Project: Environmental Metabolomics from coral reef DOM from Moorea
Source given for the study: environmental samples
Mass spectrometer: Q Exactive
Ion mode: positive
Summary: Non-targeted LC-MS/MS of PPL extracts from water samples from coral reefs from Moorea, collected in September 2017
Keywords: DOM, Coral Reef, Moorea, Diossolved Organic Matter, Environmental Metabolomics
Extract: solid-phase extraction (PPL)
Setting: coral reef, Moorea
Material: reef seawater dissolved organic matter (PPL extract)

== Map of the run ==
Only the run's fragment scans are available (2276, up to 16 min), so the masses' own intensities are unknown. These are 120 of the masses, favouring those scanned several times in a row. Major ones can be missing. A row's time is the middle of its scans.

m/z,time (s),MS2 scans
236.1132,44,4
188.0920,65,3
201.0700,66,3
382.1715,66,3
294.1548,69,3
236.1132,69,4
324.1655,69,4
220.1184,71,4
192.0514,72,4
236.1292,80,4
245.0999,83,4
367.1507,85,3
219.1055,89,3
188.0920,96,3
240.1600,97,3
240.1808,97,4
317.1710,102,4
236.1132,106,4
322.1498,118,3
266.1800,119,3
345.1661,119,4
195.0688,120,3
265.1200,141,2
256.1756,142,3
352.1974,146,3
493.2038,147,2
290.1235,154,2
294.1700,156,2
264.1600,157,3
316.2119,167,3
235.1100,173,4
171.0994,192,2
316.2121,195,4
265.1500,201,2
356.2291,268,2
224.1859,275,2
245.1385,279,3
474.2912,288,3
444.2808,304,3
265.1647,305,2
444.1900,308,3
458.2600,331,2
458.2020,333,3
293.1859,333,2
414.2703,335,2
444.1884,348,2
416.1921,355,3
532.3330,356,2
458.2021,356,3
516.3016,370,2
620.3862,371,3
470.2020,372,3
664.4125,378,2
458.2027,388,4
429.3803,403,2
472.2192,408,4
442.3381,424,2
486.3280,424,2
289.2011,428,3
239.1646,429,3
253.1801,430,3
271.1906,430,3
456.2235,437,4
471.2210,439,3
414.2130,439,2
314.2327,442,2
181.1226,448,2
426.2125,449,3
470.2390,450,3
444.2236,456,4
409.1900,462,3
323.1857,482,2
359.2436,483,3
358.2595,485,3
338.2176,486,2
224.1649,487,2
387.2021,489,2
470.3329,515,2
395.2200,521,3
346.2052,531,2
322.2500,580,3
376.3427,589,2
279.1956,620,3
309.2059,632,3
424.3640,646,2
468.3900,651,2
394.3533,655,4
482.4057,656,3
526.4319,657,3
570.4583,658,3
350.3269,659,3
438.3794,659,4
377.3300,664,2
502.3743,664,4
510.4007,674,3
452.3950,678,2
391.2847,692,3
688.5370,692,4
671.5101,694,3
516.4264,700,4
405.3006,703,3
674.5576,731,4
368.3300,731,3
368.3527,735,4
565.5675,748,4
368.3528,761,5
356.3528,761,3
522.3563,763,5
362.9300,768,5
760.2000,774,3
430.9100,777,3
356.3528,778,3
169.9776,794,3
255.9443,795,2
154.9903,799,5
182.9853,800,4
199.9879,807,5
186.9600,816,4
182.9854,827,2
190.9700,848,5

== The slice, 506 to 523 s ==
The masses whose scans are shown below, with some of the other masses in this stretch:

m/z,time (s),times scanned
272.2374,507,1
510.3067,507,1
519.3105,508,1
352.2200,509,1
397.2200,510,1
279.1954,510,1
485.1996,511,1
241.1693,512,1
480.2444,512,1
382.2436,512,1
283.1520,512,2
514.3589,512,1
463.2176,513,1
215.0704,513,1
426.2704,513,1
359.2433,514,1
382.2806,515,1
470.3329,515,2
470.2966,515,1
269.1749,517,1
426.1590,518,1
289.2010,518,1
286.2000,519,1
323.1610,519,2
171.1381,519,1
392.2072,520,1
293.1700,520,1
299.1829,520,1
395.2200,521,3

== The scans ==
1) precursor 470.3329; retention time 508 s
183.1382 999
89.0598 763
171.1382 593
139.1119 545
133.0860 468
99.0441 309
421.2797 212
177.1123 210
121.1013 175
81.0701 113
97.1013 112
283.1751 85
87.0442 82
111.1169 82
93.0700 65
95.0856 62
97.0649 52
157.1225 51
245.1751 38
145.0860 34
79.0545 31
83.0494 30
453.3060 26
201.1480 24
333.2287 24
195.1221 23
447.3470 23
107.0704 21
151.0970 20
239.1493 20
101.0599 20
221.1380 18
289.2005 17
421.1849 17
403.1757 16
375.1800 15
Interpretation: Ion C22H48NO9+, likely [M+NH4]+ of C22H44O9; structure open. (p = 1.00). Likely class: Fatty Acyls.
Peak assignments: 421.2797: C21H41O8+; 283.1751: C12H27O7+; 183.1382: C11H19O2+; 177.1123: C8H17O4+; 171.1382: C10H19O2+; 157.1225: C9H17O2+; 139.1119: C9H15O+; 133.0860: C6H13O3+; 121.1013: C9H13+; 111.1169: C8H15+; 99.0441: C5H7O2+; 97.1013: C7H13+; 97.0649: C6H9O+; 95.0856: C7H11+; 93.0700: C7H9+; 89.0598: C4H9O2+; 87.0442: C4H7O2+; 81.0701: C6H9+

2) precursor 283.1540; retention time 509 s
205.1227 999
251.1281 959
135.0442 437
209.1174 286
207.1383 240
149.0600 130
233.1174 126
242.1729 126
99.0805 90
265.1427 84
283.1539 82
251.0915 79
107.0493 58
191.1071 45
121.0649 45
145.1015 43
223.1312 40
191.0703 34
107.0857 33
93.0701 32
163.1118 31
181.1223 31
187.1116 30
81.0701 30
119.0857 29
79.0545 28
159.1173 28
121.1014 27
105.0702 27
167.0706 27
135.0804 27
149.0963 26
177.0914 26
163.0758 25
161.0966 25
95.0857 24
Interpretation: The ion is C15H23O5+. (p = 1.00).
Peak assignments: 283.1539: C15H23O5+ (precursor); 251.1281: C14H19O4+ (CH4O lost); 233.1174: C14H17O3+; 209.1174: C12H17O3+ (C3H6O2 lost); 207.1383: C13H19O2+ (C2H4O3 lost); 205.1227: C13H17O2+ (C2H6O3 lost); 191.1071: C12H15O2+ (C3H8O3 lost); 149.0600: C9H9O2+; 145.1015: C11H13+; 135.0442: C8H7O2+; 121.0649: C8H9O+; 107.0493: C7H7O+; 99.0805: C6H11O+

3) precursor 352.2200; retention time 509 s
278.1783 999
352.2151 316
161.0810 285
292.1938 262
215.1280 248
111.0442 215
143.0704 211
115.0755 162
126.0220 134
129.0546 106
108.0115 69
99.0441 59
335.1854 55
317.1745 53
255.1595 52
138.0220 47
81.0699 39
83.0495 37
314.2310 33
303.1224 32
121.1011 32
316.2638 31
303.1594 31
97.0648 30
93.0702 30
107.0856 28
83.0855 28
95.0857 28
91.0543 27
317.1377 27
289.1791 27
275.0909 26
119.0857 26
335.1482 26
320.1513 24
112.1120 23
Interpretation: By mass alone: 161.0810 C7H13O4+, 143.0704 C7H11O3+, 129.0546 C6H9O3+, 115.0755 C6H11O2+, 111.0442 C6H7O2+, 99.0441 C5H7O2+. Formula: undetermined. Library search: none.

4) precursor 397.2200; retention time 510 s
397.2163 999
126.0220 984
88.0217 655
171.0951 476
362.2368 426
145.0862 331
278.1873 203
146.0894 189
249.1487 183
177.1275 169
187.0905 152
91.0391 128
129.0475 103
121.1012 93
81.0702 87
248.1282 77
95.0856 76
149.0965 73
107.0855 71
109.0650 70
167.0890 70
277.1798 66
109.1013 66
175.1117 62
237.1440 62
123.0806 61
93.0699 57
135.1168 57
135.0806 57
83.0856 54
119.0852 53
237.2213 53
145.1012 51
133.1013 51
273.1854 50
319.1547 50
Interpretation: By mass alone: 149.0965 C10H13O+, 145.1012 C11H13+, 145.0862 C7H13O3+, 135.1168 C10H15+, 135.0806 C9H11O+, 133.1013 C10H13+, 123.0806 C8H11O+, 121.1012 C9H13+, 119.0852 C9H11+, 109.1013 C8H13+, 109.0650 C7H9O+, 107.0855 C8H11+, 95.0856 C7H11+, 93.0699 C7H9+, 91.0391 C3H7O3+, 83.0856 C6H11+, 81.0702 C6H9+. Formula: undetermined. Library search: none.

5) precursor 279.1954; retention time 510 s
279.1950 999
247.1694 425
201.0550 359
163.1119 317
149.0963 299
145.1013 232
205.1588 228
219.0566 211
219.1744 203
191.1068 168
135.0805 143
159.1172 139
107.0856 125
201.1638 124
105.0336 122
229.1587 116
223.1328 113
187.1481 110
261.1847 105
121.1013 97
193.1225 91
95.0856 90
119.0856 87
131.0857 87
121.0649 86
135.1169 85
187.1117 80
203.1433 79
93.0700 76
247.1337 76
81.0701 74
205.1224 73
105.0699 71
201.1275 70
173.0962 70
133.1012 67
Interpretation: The ion is C17H27O3+. (p = 1.00).
Peak assignments: 279.1950: C17H27O3+ (precursor); 261.1847: C17H25O2+ (H2O lost); 247.1694: C16H23O2+ (CH4O lost); 229.1587: C16H21O+; 223.1328: C13H19O3+ (C4H8 lost); 219.1744: C15H23O+ (C2H4O2 lost); 205.1588: C14H21O+ (C3H6O2 lost); 205.1224: C13H17O2+ (C4H10O lost); 203.1433: C14H19O+ (C3H8O2 lost); 201.1638: C15H21+ (C2H6O3 lost); 201.1275: C14H17O+; 193.1225: C12H17O2+ (C5H10O lost); 191.1068: C12H15O2+ (C5H12O lost); 187.1481: C14H19+ (C3H8O3 lost); 163.1119: C11H15O+; 159.1172: C12H15+; 149.0963: C10H13O+; 145.1013: C11H13+; 135.1169: C10H15+; 135.0805: C9H11O+; 133.1012: C10H13+; 131.0857: C10H11+; 121.1013: C9H13+; 121.0649: C8H9O+; 119.0856: C9H11+; 107.0856: C8H11+; 105.0699: C8H9+; 105.0336: C7H5O+; 95.0856: C7H11+; 93.0700: C7H9+; 81.0701: C6H9+

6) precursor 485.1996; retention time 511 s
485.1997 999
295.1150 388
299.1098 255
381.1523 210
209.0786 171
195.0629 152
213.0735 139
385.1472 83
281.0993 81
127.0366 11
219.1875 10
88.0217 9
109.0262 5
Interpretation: Ion C21H34NaO11+, likely [M+Na]+ of C21H34O11; structure open. (p = 1.00).
Chance of each structure for C21H34O11 [M+Na]+: COC(=O)CC(C)OC(=O)CC(C)OC(=O)CC(C)OC(=O)CC(C)OC(=O)CC(C)O (in silico) (23%); other (77%)
Peak assignments: 485.1997: C21H34NaO11+ (precursor); 385.1472: C16H26NaO9+; 381.1523: C17H26NaO8+; 299.1098: C12H20NaO7+; 295.1150: C13H20NaO6+; 281.0993: C12H18NaO6+; 213.0735: C8H14NaO5+; 209.0786: C9H14NaO4+; 195.0629: C8H12NaO4+

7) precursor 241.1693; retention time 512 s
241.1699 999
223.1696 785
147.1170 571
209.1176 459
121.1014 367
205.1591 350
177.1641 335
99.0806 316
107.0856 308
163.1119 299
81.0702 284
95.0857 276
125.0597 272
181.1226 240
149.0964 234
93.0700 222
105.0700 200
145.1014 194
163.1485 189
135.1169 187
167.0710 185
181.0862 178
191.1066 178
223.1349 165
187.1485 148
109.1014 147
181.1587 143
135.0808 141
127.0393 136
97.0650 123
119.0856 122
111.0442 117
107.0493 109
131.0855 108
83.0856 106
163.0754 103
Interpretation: By mass alone: 163.1485 C12H19+, 147.1170 C11H15+, 145.1014 C11H13+, 135.1169 C10H15+, 131.0855 C10H11+, 121.1014 C9H13+, 119.0856 C9H11+, 109.1014 C8H13+, 107.0856 C8H11+, 105.0700 C8H9+, 95.0857 C7H11+, 93.0700 C7H9+, 83.0856 C6H11+, 81.0702 C6H9+. Formula: undetermined. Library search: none.

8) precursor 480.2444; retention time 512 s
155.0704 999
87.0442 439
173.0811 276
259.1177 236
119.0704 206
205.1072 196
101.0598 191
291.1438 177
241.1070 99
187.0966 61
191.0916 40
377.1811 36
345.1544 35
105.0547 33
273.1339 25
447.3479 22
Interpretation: Comes out with scan 6, and together they fit one molecule, C21H34O11, as [M+Na]+ there and [M+NH4]+ here. That would make the ion C21H38NO11+.
Chance of each structure for C21H34O11 [M+NH4]+: COC(=O)CC(C)OC(=O)CC(C)OC(=O)CC(C)OC(=O)CC(C)OC(=O)CC(C)O (in silico) (18%); other (82%)
Peak assignments: 291.1438: C13H23O7+; 259.1177: C12H19O6+; 241.1070: C12H17O5+; 205.1072: C9H17O5+; 191.0916: C8H15O5+; 187.0966: C9H15O4+; 173.0811: C8H13O4+; 155.0704: C8H11O3+; 119.0704: C5H11O3+; 101.0598: C5H9O2+; 87.0442: C4H7O2+

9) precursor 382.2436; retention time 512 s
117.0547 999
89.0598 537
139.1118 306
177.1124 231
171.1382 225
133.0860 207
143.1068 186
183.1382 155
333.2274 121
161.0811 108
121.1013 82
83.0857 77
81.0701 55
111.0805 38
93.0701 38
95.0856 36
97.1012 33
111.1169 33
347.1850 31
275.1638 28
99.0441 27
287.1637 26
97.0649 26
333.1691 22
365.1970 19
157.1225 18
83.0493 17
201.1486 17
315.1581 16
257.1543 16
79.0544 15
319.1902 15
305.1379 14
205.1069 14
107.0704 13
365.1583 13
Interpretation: Candidate ion formulas, none certain: C17H36NO8+, score 0.72. Top candidate: [M+NH4]+ of C17H32O8. Assuming C17H36NO8+: peaks explained: 183.1382 C11H19O2+, 177.1124 C8H17O4+, 171.1382 C10H19O2+, 161.0811 C7H13O4+, 143.1068 C8H15O2+, 139.1118 C9H15O+, 133.0860 C6H13O3+, 121.1013 C9H13+, 117.0547 C5H9O3+, 89.0598 C4H9O2+, 83.0857 C6H11+, 81.0701 C6H9+. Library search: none.

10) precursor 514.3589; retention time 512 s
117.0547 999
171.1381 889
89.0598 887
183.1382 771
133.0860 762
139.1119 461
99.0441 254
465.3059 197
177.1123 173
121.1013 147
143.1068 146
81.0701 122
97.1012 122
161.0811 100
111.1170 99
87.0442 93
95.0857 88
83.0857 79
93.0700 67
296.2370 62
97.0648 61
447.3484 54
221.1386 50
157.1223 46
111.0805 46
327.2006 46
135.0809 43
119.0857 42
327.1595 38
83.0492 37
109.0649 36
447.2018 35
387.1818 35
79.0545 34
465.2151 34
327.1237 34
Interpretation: Ion C24H52NO10+, likely [M+NH4]+ of C24H48O10; structure open. (p = 0.98).
Peak assignments: 465.3059: C23H45O9+; 221.1386: C10H21O5+; 183.1382: C11H19O2+; 177.1123: C8H17O4+; 171.1381: C10H19O2+; 161.0811: C7H13O4+; 157.1223: C9H17O2+; 143.1068: C8H15O2+; 139.1119: C9H15O+; 135.0809: C9H11O+; 133.0860: C6H13O3+; 121.1013: C9H13+; 119.0857: C9H11+; 117.0547: C5H9O3+; 111.1170: C8H15+; 111.0805: C7H11O+; 99.0441: C5H7O2+; 97.1012: C7H13+; 97.0648: C6H9O+; 95.0857: C7H11+; 93.0700: C7H9+; 89.0598: C4H9O2+; 87.0442: C4H7O2+; 83.0857: C6H11+; 81.0701: C6H9+

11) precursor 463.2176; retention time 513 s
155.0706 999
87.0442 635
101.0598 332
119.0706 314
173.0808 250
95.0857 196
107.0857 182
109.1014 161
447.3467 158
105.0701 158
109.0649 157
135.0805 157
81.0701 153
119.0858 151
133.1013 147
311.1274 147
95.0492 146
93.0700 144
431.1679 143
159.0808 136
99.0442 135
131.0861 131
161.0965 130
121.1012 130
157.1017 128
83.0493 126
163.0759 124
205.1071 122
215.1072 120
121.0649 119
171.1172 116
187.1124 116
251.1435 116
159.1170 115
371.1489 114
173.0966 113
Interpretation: Elutes with scan 6, and together they fit one molecule, C21H34O11, as [M+Na]+ there and [M+H]+ here. So this ion is probably C21H35O11+.
Peak assignments: 251.1435: C18H19O+; 215.1072: C14H15O2+; 205.1071: C9H17O5+; 187.1124: C13H15O+; 173.0966: C12H13O+; 173.0808: C8H13O4+; 171.1172: C13H15+; 163.0759: C10H11O2+; 161.0965: C11H13O+; 159.1170: C12H15+; 159.0808: C11H11O+; 157.1017: C12H13+; 155.0706: C8H11O3+; 135.0805: C9H11O+; 133.1013: C10H13+; 131.0861: C10H11+; 121.1012: C9H13+; 121.0649: C8H9O+; 119.0858: C9H11+; 119.0706: C5H11O3+; 109.1014: C8H13+; 109.0649: C7H9O+; 107.0857: C8H11+; 105.0701: C8H9+; 101.0598: C5H9O2+; 99.0442: C5H7O2+; 95.0857: C7H11+; 95.0492: C6H7O+; 93.0700: C7H9+; 87.0442: C4H7O2+; 83.0493: C5H7O+; 81.0701: C6H9+

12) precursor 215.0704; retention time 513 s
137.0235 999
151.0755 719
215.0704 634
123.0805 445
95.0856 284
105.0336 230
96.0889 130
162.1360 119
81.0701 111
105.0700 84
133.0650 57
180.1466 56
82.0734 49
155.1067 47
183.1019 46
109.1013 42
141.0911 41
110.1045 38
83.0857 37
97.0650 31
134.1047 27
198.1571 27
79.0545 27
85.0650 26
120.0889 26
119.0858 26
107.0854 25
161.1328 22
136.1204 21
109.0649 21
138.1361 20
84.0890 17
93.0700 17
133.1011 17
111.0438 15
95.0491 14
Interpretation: Ion C13H11O3+, likely [M+H]+ of C13H10O3; structure open.

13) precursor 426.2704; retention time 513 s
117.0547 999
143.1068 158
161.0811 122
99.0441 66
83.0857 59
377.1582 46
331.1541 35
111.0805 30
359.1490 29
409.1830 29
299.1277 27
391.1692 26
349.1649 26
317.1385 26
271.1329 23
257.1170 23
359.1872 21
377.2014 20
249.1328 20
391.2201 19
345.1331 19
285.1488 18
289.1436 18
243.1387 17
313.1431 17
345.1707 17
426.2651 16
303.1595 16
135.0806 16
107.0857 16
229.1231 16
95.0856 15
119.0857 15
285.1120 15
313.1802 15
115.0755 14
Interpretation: Ion C19H40NO9+, likely [M+NH4]+ of C19H36O9; structure open. (p = 0.87).
Peak assignments: 161.0811: C7H13O4+; 143.1068: C8H15O2+; 117.0547: C5H9O3+; 99.0441: C5H7O2+; 83.0857: C6H11+

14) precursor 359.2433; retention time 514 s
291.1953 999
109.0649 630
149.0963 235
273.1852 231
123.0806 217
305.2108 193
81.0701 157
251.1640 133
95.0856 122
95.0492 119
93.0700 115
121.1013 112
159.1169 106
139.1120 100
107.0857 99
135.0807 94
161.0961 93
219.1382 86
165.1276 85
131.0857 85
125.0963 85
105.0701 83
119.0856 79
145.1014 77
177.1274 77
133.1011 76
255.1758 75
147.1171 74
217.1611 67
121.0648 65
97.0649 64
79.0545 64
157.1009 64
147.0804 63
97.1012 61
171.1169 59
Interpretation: Ion C19H35O6+, likely [M+H]+ of C19H34O6; structure open. (p = 0.96).
Peak assignments: 305.2108: C19H29O3+ (3 H2O lost); 291.1953: C18H27O3+; 273.1852: C18H25O2+; 177.1274: C12H17O+; 171.1169: C13H15+; 165.1276: C11H17O+; 161.0961: C11H13O+; 159.1169: C12H15+; 157.1009: C12H13+; 149.0963: C10H13O+; 147.1171: C11H15+; 147.0804: C10H11O+; 145.1014: C11H13+; 139.1120: C9H15O+; 135.0807: C9H11O+; 133.1011: C10H13+; 131.0857: C10H11+; 125.0963: C8H13O+; 123.0806: C8H11O+; 121.1013: C9H13+; 121.0648: C8H9O+; 119.0856: C9H11+; 109.0649: C7H9O+; 107.0857: C8H11+; 105.0701: C8H9+; 97.1012: C7H13+; 97.0649: C6H9O+; 95.0856: C7H11+; 95.0492: C6H7O+; 93.0700: C7H9+; 81.0701: C6H9+; 79.0545: C6H7+

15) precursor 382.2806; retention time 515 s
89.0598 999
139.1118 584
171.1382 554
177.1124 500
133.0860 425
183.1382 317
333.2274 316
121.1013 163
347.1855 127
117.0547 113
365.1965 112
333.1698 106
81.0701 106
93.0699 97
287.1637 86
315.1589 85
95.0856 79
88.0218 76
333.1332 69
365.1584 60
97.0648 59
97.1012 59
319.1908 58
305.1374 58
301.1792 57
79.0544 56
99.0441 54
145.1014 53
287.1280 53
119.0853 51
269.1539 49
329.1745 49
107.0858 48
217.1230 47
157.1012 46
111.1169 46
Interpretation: Ion C18H40NO7+, likely [M+NH4]+ of C18H36O7; structure open. (p = 0.98).
Peak assignments: 333.2274: C17H33O6+; 183.1382: C11H19O2+; 177.1124: C8H17O4+; 171.1382: C10H19O2+; 157.1012: C12H13+; 145.1014: C11H13+; 139.1118: C9H15O+; 133.0860: C6H13O3+; 121.1013: C9H13+; 119.0853: C9H11+; 117.0547: C5H9O3+; 111.1169: C8H15+; 107.0858: C8H11+; 99.0441: C5H7O2+; 97.1012: C7H13+; 97.0648: C6H9O+; 95.0856: C7H11+; 93.0699: C7H9+; 89.0598: C4H9O2+; 81.0701: C6H9+; 79.0544: C6H7+

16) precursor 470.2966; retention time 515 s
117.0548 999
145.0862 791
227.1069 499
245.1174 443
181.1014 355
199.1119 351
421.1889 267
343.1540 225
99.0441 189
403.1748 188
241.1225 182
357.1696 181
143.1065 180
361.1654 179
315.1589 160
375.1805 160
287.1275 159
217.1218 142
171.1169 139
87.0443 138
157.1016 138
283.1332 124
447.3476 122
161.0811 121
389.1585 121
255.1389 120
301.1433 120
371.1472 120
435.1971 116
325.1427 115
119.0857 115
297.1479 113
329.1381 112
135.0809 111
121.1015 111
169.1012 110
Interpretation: Ion C21H44NO10+, likely [M+NH4]+ of C21H40O10; structure open. (p = 0.94).
Peak assignments: 255.1389: C17H19O2+; 245.1174: C15H17O3+; 241.1225: C16H17O2+; 227.1069: C15H15O2+; 217.1218: C14H17O2+; 199.1119: C14H15O+; 181.1014: C14H13+; 171.1169: C13H15+; 169.1012: C13H13+; 161.0811: C7H13O4+; 157.1016: C12H13+; 145.0862: C7H13O3+; 143.1065: C8H15O2+; 135.0809: C9H11O+; 121.1015: C9H13+; 119.0857: C9H11+; 117.0548: C5H9O3+; 99.0441: C5H7O2+; 87.0443: C4H7O2+

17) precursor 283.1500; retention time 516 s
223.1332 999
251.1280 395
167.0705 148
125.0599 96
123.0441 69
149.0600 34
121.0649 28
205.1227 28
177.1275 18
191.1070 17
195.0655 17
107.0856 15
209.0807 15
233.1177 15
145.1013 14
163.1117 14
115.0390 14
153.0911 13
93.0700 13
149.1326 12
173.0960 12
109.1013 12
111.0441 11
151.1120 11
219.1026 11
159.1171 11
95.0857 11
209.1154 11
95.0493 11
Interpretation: Formula: undetermined. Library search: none.

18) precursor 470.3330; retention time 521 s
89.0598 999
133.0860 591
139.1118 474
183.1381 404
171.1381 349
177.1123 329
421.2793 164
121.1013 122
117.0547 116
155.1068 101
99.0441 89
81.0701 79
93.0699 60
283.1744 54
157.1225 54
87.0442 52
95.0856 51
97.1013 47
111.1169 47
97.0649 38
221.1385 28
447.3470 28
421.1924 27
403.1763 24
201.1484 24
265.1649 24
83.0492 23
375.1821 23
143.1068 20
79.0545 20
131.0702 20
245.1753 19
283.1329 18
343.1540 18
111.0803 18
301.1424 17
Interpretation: Ion C22H48NO9+, likely [M+NH4]+ of C22H44O9; structure open. (p = 0.98).
Peak assignments: 421.2793: C21H41O8+; 183.1381: C11H19O2+; 177.1123: C8H17O4+; 171.1381: C10H19O2+; 157.1225: C9H17O2+; 155.1068: C9H15O2+; 139.1118: C9H15O+; 133.0860: C6H13O3+; 121.1013: C9H13+; 117.0547: C5H9O3+; 111.1169: C8H15+; 99.0441: C5H7O2+; 97.1013: C7H13+; 95.0856: C7H11+; 93.0699: C7H9+; 89.0598: C4H9O2+; 87.0442: C4H7O2+; 81.0701: C6H9+

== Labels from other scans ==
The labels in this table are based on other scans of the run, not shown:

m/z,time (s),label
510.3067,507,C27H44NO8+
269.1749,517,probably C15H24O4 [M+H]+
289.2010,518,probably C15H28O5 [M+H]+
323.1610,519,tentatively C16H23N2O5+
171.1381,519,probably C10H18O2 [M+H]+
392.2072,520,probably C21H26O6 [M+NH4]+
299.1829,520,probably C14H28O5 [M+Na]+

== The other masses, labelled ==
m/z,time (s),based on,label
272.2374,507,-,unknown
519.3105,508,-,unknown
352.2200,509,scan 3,unknown
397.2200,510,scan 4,unknown
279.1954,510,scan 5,C17H27O3+
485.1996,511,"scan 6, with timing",probably [M+Na]+ of the molecule that gives 463.2176 (C21H34O11)
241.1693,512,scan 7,unknown
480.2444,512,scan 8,probably C21H34O11 [M+NH4]+
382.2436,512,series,"probably an ethoxylated polymer, one of a series 44.026 Da apart in neutral mass"
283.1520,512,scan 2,C15H23O5+
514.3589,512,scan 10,"probably C24H48O10 [M+NH4]+, in a PEG-type series, so probably a contaminant"
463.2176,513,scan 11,probably C21H34O11 [M+H]+
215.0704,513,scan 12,probably C13H10O3 [M+H]+
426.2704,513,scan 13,"probably C19H36O9 [M+NH4]+, in a PEG-type series, so probably a contaminant"
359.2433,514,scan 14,probably C19H34O6 [M+H]+
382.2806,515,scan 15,"probably C18H36O7 [M+NH4]+, in a PEG-type series, so probably a contaminant"
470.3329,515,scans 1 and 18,"probably C22H44O9 [M+NH4]+, in a PEG-type series, so probably a contaminant"
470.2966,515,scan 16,"probably C21H40O10 [M+NH4]+, in a PEG-type series, so probably a contaminant"
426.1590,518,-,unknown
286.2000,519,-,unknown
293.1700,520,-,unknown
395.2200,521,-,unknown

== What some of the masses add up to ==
- At 513 s, 2 masses probably come from one molecule, C21H34O11: 463.2176 [M+H]+ and 485.1996 [M+Na]+.